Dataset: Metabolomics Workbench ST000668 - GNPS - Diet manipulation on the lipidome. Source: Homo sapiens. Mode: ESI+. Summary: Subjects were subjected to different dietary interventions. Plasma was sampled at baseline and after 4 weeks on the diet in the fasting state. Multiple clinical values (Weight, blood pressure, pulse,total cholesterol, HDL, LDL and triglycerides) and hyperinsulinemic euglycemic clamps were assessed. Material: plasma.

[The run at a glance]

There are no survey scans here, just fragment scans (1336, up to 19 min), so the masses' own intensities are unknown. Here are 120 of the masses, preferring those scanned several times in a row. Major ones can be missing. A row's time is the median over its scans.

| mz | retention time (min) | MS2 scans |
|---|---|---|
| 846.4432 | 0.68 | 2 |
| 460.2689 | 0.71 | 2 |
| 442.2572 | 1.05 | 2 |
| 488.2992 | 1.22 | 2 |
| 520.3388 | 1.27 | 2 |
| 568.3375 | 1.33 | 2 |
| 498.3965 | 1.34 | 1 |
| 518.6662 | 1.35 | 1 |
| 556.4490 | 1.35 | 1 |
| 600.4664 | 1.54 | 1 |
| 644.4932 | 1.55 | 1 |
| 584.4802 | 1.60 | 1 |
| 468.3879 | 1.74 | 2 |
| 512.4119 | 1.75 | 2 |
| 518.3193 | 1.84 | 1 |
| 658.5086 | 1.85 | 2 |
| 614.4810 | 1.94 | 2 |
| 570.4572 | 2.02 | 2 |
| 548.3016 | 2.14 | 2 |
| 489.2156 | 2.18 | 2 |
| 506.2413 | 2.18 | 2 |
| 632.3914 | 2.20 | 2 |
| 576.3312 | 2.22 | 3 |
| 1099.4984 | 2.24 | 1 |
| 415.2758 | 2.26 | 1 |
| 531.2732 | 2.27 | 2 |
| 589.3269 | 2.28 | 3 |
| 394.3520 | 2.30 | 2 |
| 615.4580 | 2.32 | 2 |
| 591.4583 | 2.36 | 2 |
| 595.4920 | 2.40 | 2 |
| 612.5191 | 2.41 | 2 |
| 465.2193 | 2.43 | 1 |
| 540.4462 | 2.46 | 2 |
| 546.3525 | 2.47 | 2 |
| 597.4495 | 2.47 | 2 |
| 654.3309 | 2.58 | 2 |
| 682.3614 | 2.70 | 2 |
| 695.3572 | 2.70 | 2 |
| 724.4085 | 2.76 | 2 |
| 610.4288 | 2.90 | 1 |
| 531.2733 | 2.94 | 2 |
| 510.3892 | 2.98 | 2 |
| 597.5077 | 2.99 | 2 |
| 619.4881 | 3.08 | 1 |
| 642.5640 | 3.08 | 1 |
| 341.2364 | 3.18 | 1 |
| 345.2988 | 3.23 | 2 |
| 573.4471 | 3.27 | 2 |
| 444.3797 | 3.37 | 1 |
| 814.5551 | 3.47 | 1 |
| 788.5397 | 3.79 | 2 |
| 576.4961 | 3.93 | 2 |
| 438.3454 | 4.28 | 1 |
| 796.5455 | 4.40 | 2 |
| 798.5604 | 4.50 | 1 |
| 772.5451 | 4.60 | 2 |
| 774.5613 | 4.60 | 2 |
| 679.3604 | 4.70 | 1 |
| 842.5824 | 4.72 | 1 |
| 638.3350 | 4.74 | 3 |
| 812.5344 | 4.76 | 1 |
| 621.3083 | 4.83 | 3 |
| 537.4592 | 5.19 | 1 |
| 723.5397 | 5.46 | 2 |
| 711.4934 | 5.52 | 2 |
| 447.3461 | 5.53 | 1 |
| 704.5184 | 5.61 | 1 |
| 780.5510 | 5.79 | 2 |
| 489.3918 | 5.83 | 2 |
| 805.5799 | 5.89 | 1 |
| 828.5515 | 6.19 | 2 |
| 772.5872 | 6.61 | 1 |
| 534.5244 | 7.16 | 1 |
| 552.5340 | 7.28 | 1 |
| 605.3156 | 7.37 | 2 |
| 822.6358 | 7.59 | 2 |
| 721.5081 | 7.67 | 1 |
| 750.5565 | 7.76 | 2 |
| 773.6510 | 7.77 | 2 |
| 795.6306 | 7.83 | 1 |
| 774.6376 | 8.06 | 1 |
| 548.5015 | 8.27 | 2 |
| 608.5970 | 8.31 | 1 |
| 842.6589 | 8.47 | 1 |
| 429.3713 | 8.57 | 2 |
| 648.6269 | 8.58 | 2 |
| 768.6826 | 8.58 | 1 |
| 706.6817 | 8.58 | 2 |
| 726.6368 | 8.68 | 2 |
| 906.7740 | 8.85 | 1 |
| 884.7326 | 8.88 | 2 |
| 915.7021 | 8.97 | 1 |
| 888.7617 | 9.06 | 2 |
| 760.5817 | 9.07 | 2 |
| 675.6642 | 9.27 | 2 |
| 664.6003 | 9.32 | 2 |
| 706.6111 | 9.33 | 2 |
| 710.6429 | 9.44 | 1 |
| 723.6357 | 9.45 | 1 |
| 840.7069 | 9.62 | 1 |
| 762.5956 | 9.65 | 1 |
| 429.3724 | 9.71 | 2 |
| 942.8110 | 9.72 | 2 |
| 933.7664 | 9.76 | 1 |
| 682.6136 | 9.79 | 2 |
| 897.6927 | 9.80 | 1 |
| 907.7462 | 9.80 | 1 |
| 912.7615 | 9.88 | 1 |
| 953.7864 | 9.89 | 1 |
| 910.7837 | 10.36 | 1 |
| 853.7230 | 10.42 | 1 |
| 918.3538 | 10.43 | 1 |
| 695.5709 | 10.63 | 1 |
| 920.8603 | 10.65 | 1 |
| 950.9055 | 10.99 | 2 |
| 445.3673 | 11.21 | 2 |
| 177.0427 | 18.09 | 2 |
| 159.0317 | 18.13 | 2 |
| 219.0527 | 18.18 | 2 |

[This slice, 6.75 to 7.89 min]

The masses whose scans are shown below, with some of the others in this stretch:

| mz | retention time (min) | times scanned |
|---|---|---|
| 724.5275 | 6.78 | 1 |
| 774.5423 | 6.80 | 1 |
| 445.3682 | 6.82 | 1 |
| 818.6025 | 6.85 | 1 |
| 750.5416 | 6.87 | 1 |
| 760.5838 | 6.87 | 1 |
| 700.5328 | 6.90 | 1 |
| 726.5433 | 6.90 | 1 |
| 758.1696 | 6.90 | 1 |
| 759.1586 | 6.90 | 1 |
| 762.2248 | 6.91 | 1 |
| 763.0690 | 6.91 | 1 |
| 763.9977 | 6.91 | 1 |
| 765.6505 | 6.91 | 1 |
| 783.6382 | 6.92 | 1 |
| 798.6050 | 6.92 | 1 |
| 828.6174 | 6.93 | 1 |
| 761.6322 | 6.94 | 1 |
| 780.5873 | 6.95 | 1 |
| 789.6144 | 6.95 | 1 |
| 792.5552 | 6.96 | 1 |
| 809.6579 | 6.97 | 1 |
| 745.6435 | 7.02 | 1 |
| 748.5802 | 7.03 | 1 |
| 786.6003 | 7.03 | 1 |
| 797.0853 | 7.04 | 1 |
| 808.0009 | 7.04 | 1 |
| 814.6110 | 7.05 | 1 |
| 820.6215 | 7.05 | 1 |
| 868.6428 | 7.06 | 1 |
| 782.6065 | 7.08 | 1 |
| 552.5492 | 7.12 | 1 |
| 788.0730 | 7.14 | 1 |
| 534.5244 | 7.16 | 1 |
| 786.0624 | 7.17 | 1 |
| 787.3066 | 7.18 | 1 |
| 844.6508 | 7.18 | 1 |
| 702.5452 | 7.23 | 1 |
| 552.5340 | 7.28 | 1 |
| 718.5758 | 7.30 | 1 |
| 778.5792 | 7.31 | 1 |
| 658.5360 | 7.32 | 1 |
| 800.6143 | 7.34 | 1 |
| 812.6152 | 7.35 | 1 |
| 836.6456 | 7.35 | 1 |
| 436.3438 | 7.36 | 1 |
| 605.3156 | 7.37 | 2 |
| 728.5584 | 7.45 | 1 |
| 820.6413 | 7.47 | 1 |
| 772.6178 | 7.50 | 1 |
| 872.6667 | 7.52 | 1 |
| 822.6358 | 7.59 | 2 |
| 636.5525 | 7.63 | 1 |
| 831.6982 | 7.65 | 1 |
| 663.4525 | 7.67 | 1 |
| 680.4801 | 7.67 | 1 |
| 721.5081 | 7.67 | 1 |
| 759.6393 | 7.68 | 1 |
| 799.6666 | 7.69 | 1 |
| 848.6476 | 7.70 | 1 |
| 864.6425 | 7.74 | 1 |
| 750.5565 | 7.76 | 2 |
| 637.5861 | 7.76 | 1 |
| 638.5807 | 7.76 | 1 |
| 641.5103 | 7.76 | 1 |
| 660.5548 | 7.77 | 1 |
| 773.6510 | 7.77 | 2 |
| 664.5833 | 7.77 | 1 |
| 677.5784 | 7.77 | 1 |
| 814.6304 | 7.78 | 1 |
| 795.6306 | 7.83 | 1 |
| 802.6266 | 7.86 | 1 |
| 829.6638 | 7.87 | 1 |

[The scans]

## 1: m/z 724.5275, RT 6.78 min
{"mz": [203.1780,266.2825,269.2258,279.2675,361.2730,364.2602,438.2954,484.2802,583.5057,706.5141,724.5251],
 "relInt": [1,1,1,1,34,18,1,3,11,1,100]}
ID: Tentatively the lipid PE O-36:5 (C41H74NO7P, [M+H]+). (p = 0.59).
Annotated peaks:
361.2730 = C23H37O3+
364.2602 = C18H39NO4P+
484.2802 = C25H43NO6P+
583.5057 = C39H67O3+
706.5141 = C41H73NO6P+ loss of H2O
724.5251 = C41H75NO7P+ (precursor)

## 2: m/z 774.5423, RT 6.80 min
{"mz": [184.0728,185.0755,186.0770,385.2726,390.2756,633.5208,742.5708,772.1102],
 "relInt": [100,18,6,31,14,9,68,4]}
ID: Ion formula C45H77NO7P+; adduct and structure open. (p = 0.99).
Annotated peaks:
184.0728 = C5H15NO4P+
390.2756 = C20H41NO4P+

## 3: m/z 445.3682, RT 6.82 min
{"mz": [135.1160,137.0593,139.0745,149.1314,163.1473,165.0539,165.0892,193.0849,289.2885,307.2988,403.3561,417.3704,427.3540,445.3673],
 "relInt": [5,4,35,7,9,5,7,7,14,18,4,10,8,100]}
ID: Ion formula C29H49O3+; adduct and structure open. (p = 0.98).
Annotated peaks:
135.1160 = C10H15+
137.0593 = C8H9O2+
139.0745 = C8H11O2+
149.1314 = C11H17+
163.1473 = C12H19+
165.0539 = C9H9O3+
193.0849 = C11H13O3+
289.2885 = C21H37+
307.2988 = C21H39O+
403.3561 = C27H47O2+ loss of C2H2O
417.3704 = C28H49O2+ loss of CO
427.3540 = C29H47O2+ loss of H2O
445.3673 = C29H49O3+ (precursor)

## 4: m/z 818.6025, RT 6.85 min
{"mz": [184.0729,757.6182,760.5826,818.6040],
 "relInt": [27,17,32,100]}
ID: Best ion formula, uncertain: C48H85NO7P+. This scan alone may not settle the call.

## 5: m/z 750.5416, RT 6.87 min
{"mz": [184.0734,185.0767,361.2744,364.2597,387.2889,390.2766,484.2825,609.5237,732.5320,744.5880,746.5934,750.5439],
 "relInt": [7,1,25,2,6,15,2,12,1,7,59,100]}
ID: Best ion formula, uncertain: C43H77NO7P+. This scan alone may not settle the call.

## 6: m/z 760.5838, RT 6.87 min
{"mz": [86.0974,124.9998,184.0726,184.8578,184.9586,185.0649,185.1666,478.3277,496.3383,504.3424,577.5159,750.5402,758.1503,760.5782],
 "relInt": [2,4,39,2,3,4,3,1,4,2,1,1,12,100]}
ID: Lipid: PC 34:1 (C42H82NO8P, [M+H]+).
Annotated peaks:
124.9998 = C2H6O4P+
184.0726 = C5H15NO4P+
496.3383 = C24H51NO7P+
504.3424 = C26H51NO6P+
760.5782 = C42H83NO8P+ (precursor)

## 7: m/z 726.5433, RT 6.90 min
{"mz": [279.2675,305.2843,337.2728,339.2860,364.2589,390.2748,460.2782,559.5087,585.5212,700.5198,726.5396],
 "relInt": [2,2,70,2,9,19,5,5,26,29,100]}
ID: Lipid PE O-36:4 (C41H76NO7P, [M+H]+); chains and positions are not fixed. (p = 0.95).
Annotated peaks:
337.2728 = C21H37O3+
364.2589 = C18H39NO4P+
390.2748 = C20H41NO4P+
559.5087 = C37H67O3+
585.5212 = C39H69O3+
726.5396 = C41H77NO7P+ (precursor)

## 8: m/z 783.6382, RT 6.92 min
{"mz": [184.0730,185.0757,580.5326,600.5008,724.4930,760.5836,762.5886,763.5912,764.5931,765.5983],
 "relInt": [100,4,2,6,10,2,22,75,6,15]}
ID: Level 3: SM 40:3;O2 | C45H87N2O6P | [M+H]+.
Annotated peaks:
184.0730 = C5H15NO4P+

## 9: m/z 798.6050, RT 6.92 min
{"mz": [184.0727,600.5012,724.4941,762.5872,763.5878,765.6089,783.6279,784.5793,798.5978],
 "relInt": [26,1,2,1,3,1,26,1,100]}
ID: Best ion formula, uncertain: C45H85NO8P+. (p = 0.87). Class: Glycerophospholipids.
Annotated peaks:
184.0727 = C5H15NO4P+
763.5878 = C45H82NO6P+•
798.5978 = C45H85NO8P+ (precursor)

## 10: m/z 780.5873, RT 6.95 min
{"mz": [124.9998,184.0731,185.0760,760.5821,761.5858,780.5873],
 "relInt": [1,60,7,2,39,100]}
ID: Best ion formula, uncertain: C45H83NO7P+. (p = 0.64).
Annotated peaks:
184.0731 = C5H15NO4P+
780.5873 = C45H83NO7P+ (precursor)

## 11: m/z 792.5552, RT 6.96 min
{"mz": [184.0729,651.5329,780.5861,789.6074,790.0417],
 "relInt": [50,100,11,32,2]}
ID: Best ion formula, uncertain: C45H79NO8P+. (p = 0.88).
Annotated peaks:
184.0729 = C5H15NO4P+
651.5329 = C43H71O4+

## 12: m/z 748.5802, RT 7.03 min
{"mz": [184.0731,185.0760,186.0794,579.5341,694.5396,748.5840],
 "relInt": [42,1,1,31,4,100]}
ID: PC 33:0, C41H82NO8P, [M+H]+; phosphatidylcholine by its class-specific fragments.
Annotated peaks:
184.0731 = C5H15NO4P+
579.5341 = C37H71O4+
694.5396 = C37H77NO8P+ loss of C4H6
748.5840 = C41H83NO8P+ (precursor)

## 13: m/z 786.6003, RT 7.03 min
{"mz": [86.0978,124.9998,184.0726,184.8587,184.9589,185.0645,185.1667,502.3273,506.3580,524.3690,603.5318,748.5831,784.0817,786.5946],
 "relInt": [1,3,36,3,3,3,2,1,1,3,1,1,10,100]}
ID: Level 3: PC 36:2 | C44H84NO8P | [M+H]+.
Annotated peaks:
124.9998 = C2H6O4P+
184.0726 = C5H15NO4P+
524.3690 = C26H55NO7P+
786.5946 = C44H85NO8P+ (precursor)

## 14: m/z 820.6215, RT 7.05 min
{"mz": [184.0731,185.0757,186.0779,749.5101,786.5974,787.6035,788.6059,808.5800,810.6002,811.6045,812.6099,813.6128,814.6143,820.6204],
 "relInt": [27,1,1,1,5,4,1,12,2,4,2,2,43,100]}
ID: ether phosphatidylcholine; PC O-40:6; C48H86NO7P; [M+H]+. Sum composition; the individual chains are not resolved.
Annotated peaks:
184.0731 = C5H15NO4P+
820.6204 = C48H87NO7P+ (precursor)

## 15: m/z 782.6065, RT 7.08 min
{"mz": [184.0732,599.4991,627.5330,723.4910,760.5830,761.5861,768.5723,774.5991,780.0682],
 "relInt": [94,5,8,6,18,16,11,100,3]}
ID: Best ion formula, uncertain: C45H85NO7P+.

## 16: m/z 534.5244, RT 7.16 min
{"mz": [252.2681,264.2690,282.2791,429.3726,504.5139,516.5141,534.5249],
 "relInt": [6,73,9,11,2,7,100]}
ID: Ion formula C35H68NO2+; adduct and structure open. (p = 1.00).
Annotated peaks:
252.2681 = C17H34N+
264.2690 = C18H34N+
282.2791 = C18H36NO+
516.5141 = C35H66NO+ loss of H2O
534.5249 = C35H68NO2+ (precursor)

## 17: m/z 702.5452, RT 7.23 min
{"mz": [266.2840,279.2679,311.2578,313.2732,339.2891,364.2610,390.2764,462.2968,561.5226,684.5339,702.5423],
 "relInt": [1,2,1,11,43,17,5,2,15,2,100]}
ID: Ion C39H77NO7P+, likely [M+H]+ of C39H76NO7P; structure open. (p = 1.00). Class: Glycerophospholipids.
Annotated peaks:
279.2679 = C19H35O+
313.2732 = C19H37O3+
339.2891 = C21H39O3+
390.2764 = C20H41NO4P+
462.2968 = C23H45NO6P+
561.5226 = C37H69O3+
702.5423 = C39H77NO7P+ (precursor)

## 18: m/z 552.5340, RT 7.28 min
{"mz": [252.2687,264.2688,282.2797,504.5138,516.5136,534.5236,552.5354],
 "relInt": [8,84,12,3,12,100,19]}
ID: [M+H]+ of Cer 18:1;O2/17:0, C35H69NO3 (rule-based lipid annotation).
Annotated peaks:
252.2687 = C17H34N+
264.2688 = C18H34N+
282.2797 = C18H36NO+
516.5136 = C35H66NO+ loss of 2 H2O
534.5236 = C35H68NO2+ loss of H2O
552.5354 = C35H70NO3+ (precursor)

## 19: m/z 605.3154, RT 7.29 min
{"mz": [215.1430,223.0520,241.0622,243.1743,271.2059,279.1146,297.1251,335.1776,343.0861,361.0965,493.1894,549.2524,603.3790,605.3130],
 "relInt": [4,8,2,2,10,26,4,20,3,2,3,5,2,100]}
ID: [M+H]+ of C33H50O6P2. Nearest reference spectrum Bis (2,4-di-tert-butylphenyl) pentaerythritol diphosphite, CC(C)(C)c1ccc(OP2OCC3(CO2)COP(Oc2ccc(C(C)(C)C)cc2C(C)(C)C)OC3)c(C(C)(C)C)c1; the fit is partial, so an isomer is as likely.
Annotated peaks:
215.1430 = C15H19O+
223.0520 = C11H12O3P+
243.1743 = C17H23O+
271.2059 = C19H27O+
335.1776 = C19H28O3P+
605.3130 = C33H51O6P2+ (precursor)

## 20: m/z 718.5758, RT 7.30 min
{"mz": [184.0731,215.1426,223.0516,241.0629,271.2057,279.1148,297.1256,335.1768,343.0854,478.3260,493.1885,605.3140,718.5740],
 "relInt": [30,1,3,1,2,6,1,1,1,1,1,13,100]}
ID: Level 3: PC O-32:1 | C40H80NO7P | [M+H]+.
Annotated peaks:
184.0731 = C5H15NO4P+
223.0516 = C11H12O3P+
271.2057 = C19H27O+
718.5740 = C40H81NO7P+ (precursor)

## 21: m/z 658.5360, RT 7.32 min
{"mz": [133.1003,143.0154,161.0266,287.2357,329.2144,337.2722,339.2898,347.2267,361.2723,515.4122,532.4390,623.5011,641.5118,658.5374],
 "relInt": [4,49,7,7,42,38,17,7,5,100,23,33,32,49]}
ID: Best ion formula, uncertain: C41H72NO5+. (p = 0.65).
Annotated peaks:
133.1003 = C10H13+
287.2357 = C20H31O+
329.2144 = C24H27N+•
337.2722 = C21H37O3+
339.2898 = C21H39O3+
361.2723 = C23H37O3+
515.4122 = C33H55O4+
623.5011 = C41H67O4+ loss of H2O + NH3
641.5118 = C41H69O5+ loss of NH3
658.5374 = C41H72NO5+ (precursor)

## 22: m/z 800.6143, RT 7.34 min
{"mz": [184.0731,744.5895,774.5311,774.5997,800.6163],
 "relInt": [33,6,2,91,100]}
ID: Best ion formula, uncertain: C45H87NO8P+.
Annotated peaks:
184.0731 = C5H15NO4P+
744.5895 = C42H83NO7P+ loss of C3H4O
774.5997 = C43H85NO8P+ loss of C2H2
800.6163 = C45H87NO8P+ (precursor)

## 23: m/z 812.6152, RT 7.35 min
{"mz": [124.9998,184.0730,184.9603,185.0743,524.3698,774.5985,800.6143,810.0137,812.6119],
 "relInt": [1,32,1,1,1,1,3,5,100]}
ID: Fragments are those of a phosphatidylcholine. Mass fits PC 38:3, C46H86NO8P, as [M+H]+. Only the total of carbons and double bonds is known.
Annotated peaks:
184.0730 = C5H15NO4P+
812.6119 = C46H87NO8P+ (precursor)

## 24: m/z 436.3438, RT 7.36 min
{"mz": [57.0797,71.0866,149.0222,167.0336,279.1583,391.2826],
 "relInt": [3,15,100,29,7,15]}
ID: Ion C26H46NO4+, likely [M+NH4]+ of C26H42O4; structure open. (p = 0.92).
Candidates for C26H42O4 [M+NH4]+, with the chance of each:
Dinonyl phthalate, CCCCCCCCCOC(=O)c1ccccc1C(=O)OCCCCCCCCC: 0.11
Octyl decyl phthalate, CCCCCCCCCCOC(=O)c1ccccc1C(=O)OCCCCCCCC: 0.05
1-O-heptyl 2-O-undecyl benzene-1,2-dicarboxylate, CCCCCCCCCCCOC(=O)c1ccccc1C(=O)OCCCCCCC: 0.04
bis(2-ethylheptyl) benzene-1,2-dicarboxylate, CCCCCC(CC)COC(=O)c1ccccc1C(=O)OCC(CC)CCCCC: 0.03
none of these: 0.77
Annotated peaks:
149.0222 = C8H5O3+
167.0336 = C8H7O4+
279.1583 = C16H23O4+
391.2826 = C24H39O4+ loss of C2H7N

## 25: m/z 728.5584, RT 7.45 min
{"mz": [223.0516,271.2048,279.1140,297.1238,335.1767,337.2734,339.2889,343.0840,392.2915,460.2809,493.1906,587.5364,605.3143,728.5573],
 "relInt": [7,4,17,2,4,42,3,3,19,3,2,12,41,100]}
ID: Ion C41H79NO7P+, likely [M+H]+ of C41H78NO7P; structure open. (p = 0.99). Class: Glycerophospholipids.
Annotated peaks:
223.0516 = C11H12O3P+
271.2048 = C19H27O+
279.1140 = C15H20O3P+
297.1238 = C15H22O4P+
337.2734 = C21H37O3+
339.2889 = C21H39O3+
392.2915 = C20H43NO4P+
460.2809 = C23H43NO6P+
587.5364 = C39H71O3+
728.5573 = C41H79NO7P+ (precursor)

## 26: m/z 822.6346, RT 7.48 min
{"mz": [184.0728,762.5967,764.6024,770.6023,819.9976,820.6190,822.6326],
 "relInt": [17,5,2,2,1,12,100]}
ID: [M+H]+ of PC O-40:5, C48H88NO7P (rule-based lipid annotation). Only the total of carbons and double bonds is known.
Annotated peaks:
184.0728 = C5H15NO4P+
764.6024 = C46H85O6P+•
770.6023 = C44H85NO7P+ loss of C4H4
822.6326 = C48H89NO7P+ (precursor)

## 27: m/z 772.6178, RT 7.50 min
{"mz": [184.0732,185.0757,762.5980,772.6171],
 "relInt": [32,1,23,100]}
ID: Ion C44H87NO7P+, likely [M+H]+ of C44H86NO7P; structure open. (p = 0.81).
Annotated peaks:
184.0732 = C5H15NO4P+
772.6171 = C44H87NO7P+ (precursor)

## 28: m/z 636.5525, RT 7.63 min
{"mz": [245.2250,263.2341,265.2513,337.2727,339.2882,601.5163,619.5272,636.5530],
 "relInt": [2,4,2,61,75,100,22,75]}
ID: DG 18:1_18:2, C39H70O5, [M+NH4]+; diacylglycerol by its class-specific fragments.
Annotated peaks:
337.2727 = C21H37O3+
339.2882 = C21H39O3+
601.5163 = C39H69O4+ loss of H2O + NH3
619.5272 = C39H71O5+ loss of NH3
636.5530 = C39H74NO5+ (precursor)

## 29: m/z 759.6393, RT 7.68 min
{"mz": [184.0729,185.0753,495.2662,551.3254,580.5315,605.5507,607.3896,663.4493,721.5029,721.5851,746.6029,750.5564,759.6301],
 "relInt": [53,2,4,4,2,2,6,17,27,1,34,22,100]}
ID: Level 3: SM 38:1;O2 | C43H87N2O6P | [M+H]+.
Annotated peaks:
184.0729 = C5H15NO4P+
759.6301 = C43H88N2O6P+ (precursor)

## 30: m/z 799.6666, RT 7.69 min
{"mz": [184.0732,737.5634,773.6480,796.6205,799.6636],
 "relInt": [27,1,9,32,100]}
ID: Lipid: SM 41:2;O2 (C46H91N2O6P, [M+H]+). Sum composition; the individual chains are not resolved.
Annotated peaks:
184.0732 = C5H15NO4P+
773.6480 = C44H90N2O6P+ loss of C2H2
799.6636 = C46H92N2O6P+ (precursor)

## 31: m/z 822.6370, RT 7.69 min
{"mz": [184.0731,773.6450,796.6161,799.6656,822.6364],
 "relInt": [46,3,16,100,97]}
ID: Ion formula C48H89NO7P+; adduct and structure open.

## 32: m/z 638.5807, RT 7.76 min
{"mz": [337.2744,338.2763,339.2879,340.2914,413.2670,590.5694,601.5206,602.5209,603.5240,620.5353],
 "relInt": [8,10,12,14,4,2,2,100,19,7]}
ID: Best ion formula, uncertain: C40H77O5+. What was isolated is the M+1 isotope of that ion.

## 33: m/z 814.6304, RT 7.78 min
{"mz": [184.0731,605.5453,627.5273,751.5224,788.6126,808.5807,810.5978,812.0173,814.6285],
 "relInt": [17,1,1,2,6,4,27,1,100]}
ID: Level 3: PC 38:2 | C46H88NO8P | [M+H]+.
Annotated peaks:
184.0731 = C5H15NO4P+
788.6126 = C44H87NO8P+ loss of C2H2
814.6285 = C46H89NO8P+ (precursor)

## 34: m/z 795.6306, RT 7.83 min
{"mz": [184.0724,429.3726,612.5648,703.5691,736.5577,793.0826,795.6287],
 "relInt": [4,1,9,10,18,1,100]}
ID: Ion C44H89N2NaO6P+, likely [M+Na]+ of C44H89N2O6P; structure open. (p = 0.92).
Annotated peaks:
703.5691 = C37H81N2NaO6P+ loss of C7H8
736.5577 = C41H80NNaO6P+ loss of C3H9N
795.6287 = C44H89N2NaO6P+ (precursor)

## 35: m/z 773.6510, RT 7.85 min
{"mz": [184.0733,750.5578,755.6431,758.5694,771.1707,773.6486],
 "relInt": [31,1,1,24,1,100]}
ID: Appears at about the same time as scan 34, and the two masses fit one molecule, C44H89N2O6P, as [M+Na]+ there and [M+H]+ here. sphingomyelin; SM 39:1;O2; C44H89N2O6P; [M+H]+.
Annotated peaks:
184.0733 = C5H15NO4P+
773.6486 = C44H90N2O6P+ (precursor)

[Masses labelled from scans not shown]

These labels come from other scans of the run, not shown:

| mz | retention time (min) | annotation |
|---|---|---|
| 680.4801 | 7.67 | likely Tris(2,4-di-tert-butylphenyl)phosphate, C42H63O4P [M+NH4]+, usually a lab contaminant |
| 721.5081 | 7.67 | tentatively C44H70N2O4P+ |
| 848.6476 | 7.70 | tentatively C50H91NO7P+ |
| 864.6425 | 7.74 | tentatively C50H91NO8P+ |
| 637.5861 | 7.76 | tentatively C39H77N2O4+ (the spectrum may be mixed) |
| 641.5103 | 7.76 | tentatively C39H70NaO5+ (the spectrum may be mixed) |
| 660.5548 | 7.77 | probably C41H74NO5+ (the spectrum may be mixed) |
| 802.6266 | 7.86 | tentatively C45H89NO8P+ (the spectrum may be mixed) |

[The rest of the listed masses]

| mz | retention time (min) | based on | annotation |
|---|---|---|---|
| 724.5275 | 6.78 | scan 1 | tentatively PE O-36:5, C41H74NO7P [M+H]+ |
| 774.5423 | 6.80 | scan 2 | C45H77NO7P+ |
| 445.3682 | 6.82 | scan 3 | C29H49O3+ |
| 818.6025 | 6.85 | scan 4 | tentatively C48H85NO7P+ |
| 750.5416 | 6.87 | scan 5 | tentatively C43H77NO7P+ |
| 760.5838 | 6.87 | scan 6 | PC 34:1, C42H82NO8P [M+H]+ |
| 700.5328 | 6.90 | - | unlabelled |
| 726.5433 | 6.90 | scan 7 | PE O-36:4, C41H76NO7P [M+H]+ |
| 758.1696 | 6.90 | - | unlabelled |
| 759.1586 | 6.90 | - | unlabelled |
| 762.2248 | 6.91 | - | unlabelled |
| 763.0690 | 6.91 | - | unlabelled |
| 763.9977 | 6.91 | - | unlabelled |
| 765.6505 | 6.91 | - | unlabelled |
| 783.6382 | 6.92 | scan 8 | SM 40:3;O2, C45H87N2O6P [M+H]+ |
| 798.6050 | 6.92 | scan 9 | tentatively C45H85NO8P+ |
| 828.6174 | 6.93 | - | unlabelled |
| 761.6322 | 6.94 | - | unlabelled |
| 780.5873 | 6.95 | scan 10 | tentatively C45H83NO7P+ |
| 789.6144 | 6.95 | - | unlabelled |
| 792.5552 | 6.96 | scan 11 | tentatively C45H79NO8P+ |
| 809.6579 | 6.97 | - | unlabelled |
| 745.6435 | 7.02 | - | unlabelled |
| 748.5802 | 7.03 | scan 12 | PC 33:0, C41H82NO8P [M+H]+ |
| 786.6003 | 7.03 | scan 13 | PC 36:2, C44H84NO8P [M+H]+ |
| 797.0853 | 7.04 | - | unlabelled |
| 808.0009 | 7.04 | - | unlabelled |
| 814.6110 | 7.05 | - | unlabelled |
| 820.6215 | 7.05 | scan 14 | PC O-40:6, C48H86NO7P [M+H]+ |
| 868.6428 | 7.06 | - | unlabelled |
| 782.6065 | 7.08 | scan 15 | tentatively C45H85NO7P+ |
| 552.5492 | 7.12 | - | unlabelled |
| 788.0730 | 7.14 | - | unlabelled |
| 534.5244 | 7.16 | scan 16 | C35H68NO2+ |
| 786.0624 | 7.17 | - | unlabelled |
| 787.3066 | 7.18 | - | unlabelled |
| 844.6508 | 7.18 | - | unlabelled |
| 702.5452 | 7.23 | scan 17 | probably C39H76NO7P [M+H]+ |
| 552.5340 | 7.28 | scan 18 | Cer 18:1;O2/17:0, C35H69NO3 [M+H]+ |
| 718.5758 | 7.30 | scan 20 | PC O-32:1, C40H80NO7P [M+H]+ |
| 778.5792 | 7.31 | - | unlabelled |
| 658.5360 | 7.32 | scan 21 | tentatively C41H72NO5+ |
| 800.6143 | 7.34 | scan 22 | tentatively C45H87NO8P+ |
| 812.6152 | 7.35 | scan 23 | PC 38:3, C46H86NO8P [M+H]+ |
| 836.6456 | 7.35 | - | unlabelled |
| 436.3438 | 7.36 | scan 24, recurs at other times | probably C26H42O4 [M+NH4]+ (perhaps background, or a peak's tail) |
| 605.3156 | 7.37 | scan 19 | tentatively Bis (2,4-di-tert-butylphenyl) pentaerythritol diphosphite or an isomer, C33H50O6P2 [M+H]+, usually a lab contaminant |
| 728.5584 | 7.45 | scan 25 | probably C41H78NO7P [M+H]+ |
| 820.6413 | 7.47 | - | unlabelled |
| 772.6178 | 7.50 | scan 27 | probably C44H86NO7P [M+H]+ |
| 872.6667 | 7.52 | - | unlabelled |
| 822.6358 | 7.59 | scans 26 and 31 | PC O-40:5, C48H88NO7P [M+H]+ |
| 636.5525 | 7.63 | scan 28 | DG 18:1_18:2, C39H70O5 [M+NH4]+ |
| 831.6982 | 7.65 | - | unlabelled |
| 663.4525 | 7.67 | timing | probably [M+H]+ of the molecule that gives 680.4801 (likely Tris(2,4-di-tert-butylphenyl)phosphate), usually a lab contaminant |
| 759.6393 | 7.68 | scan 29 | SM 38:1;O2, C43H87N2O6P [M+H]+ |
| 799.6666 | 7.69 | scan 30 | SM 41:2;O2, C46H91N2O6P [M+H]+ |
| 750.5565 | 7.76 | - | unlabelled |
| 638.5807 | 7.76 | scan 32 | perhaps an isotope peak of C40H77O5+ |
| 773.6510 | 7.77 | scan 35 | SM 39:1;O2, C44H89N2O6P [M+H]+ |
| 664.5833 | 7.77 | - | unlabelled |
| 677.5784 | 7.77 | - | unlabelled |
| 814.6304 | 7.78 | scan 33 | PC 38:2, C46H88NO8P [M+H]+ |
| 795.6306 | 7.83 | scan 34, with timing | probably [M+Na]+ of the molecule that gives 773.6510 (SM 39:1;O2) |
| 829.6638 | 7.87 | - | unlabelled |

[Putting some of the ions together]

- At 7.67 min, 2 masses probably come from one molecule, likely Tris(2,4-di-tert-butylphenyl)phosphate (C42H63O4P), usually a lab contaminant: 680.4801 [M+NH4]+ and 663.4525 [M+H]+.
- At 7.77 min, 2 masses probably come from one molecule, SM 39:1;O2 (C44H89N2O6P): 773.6510 [M+H]+ and 795.6306 [M+Na]+.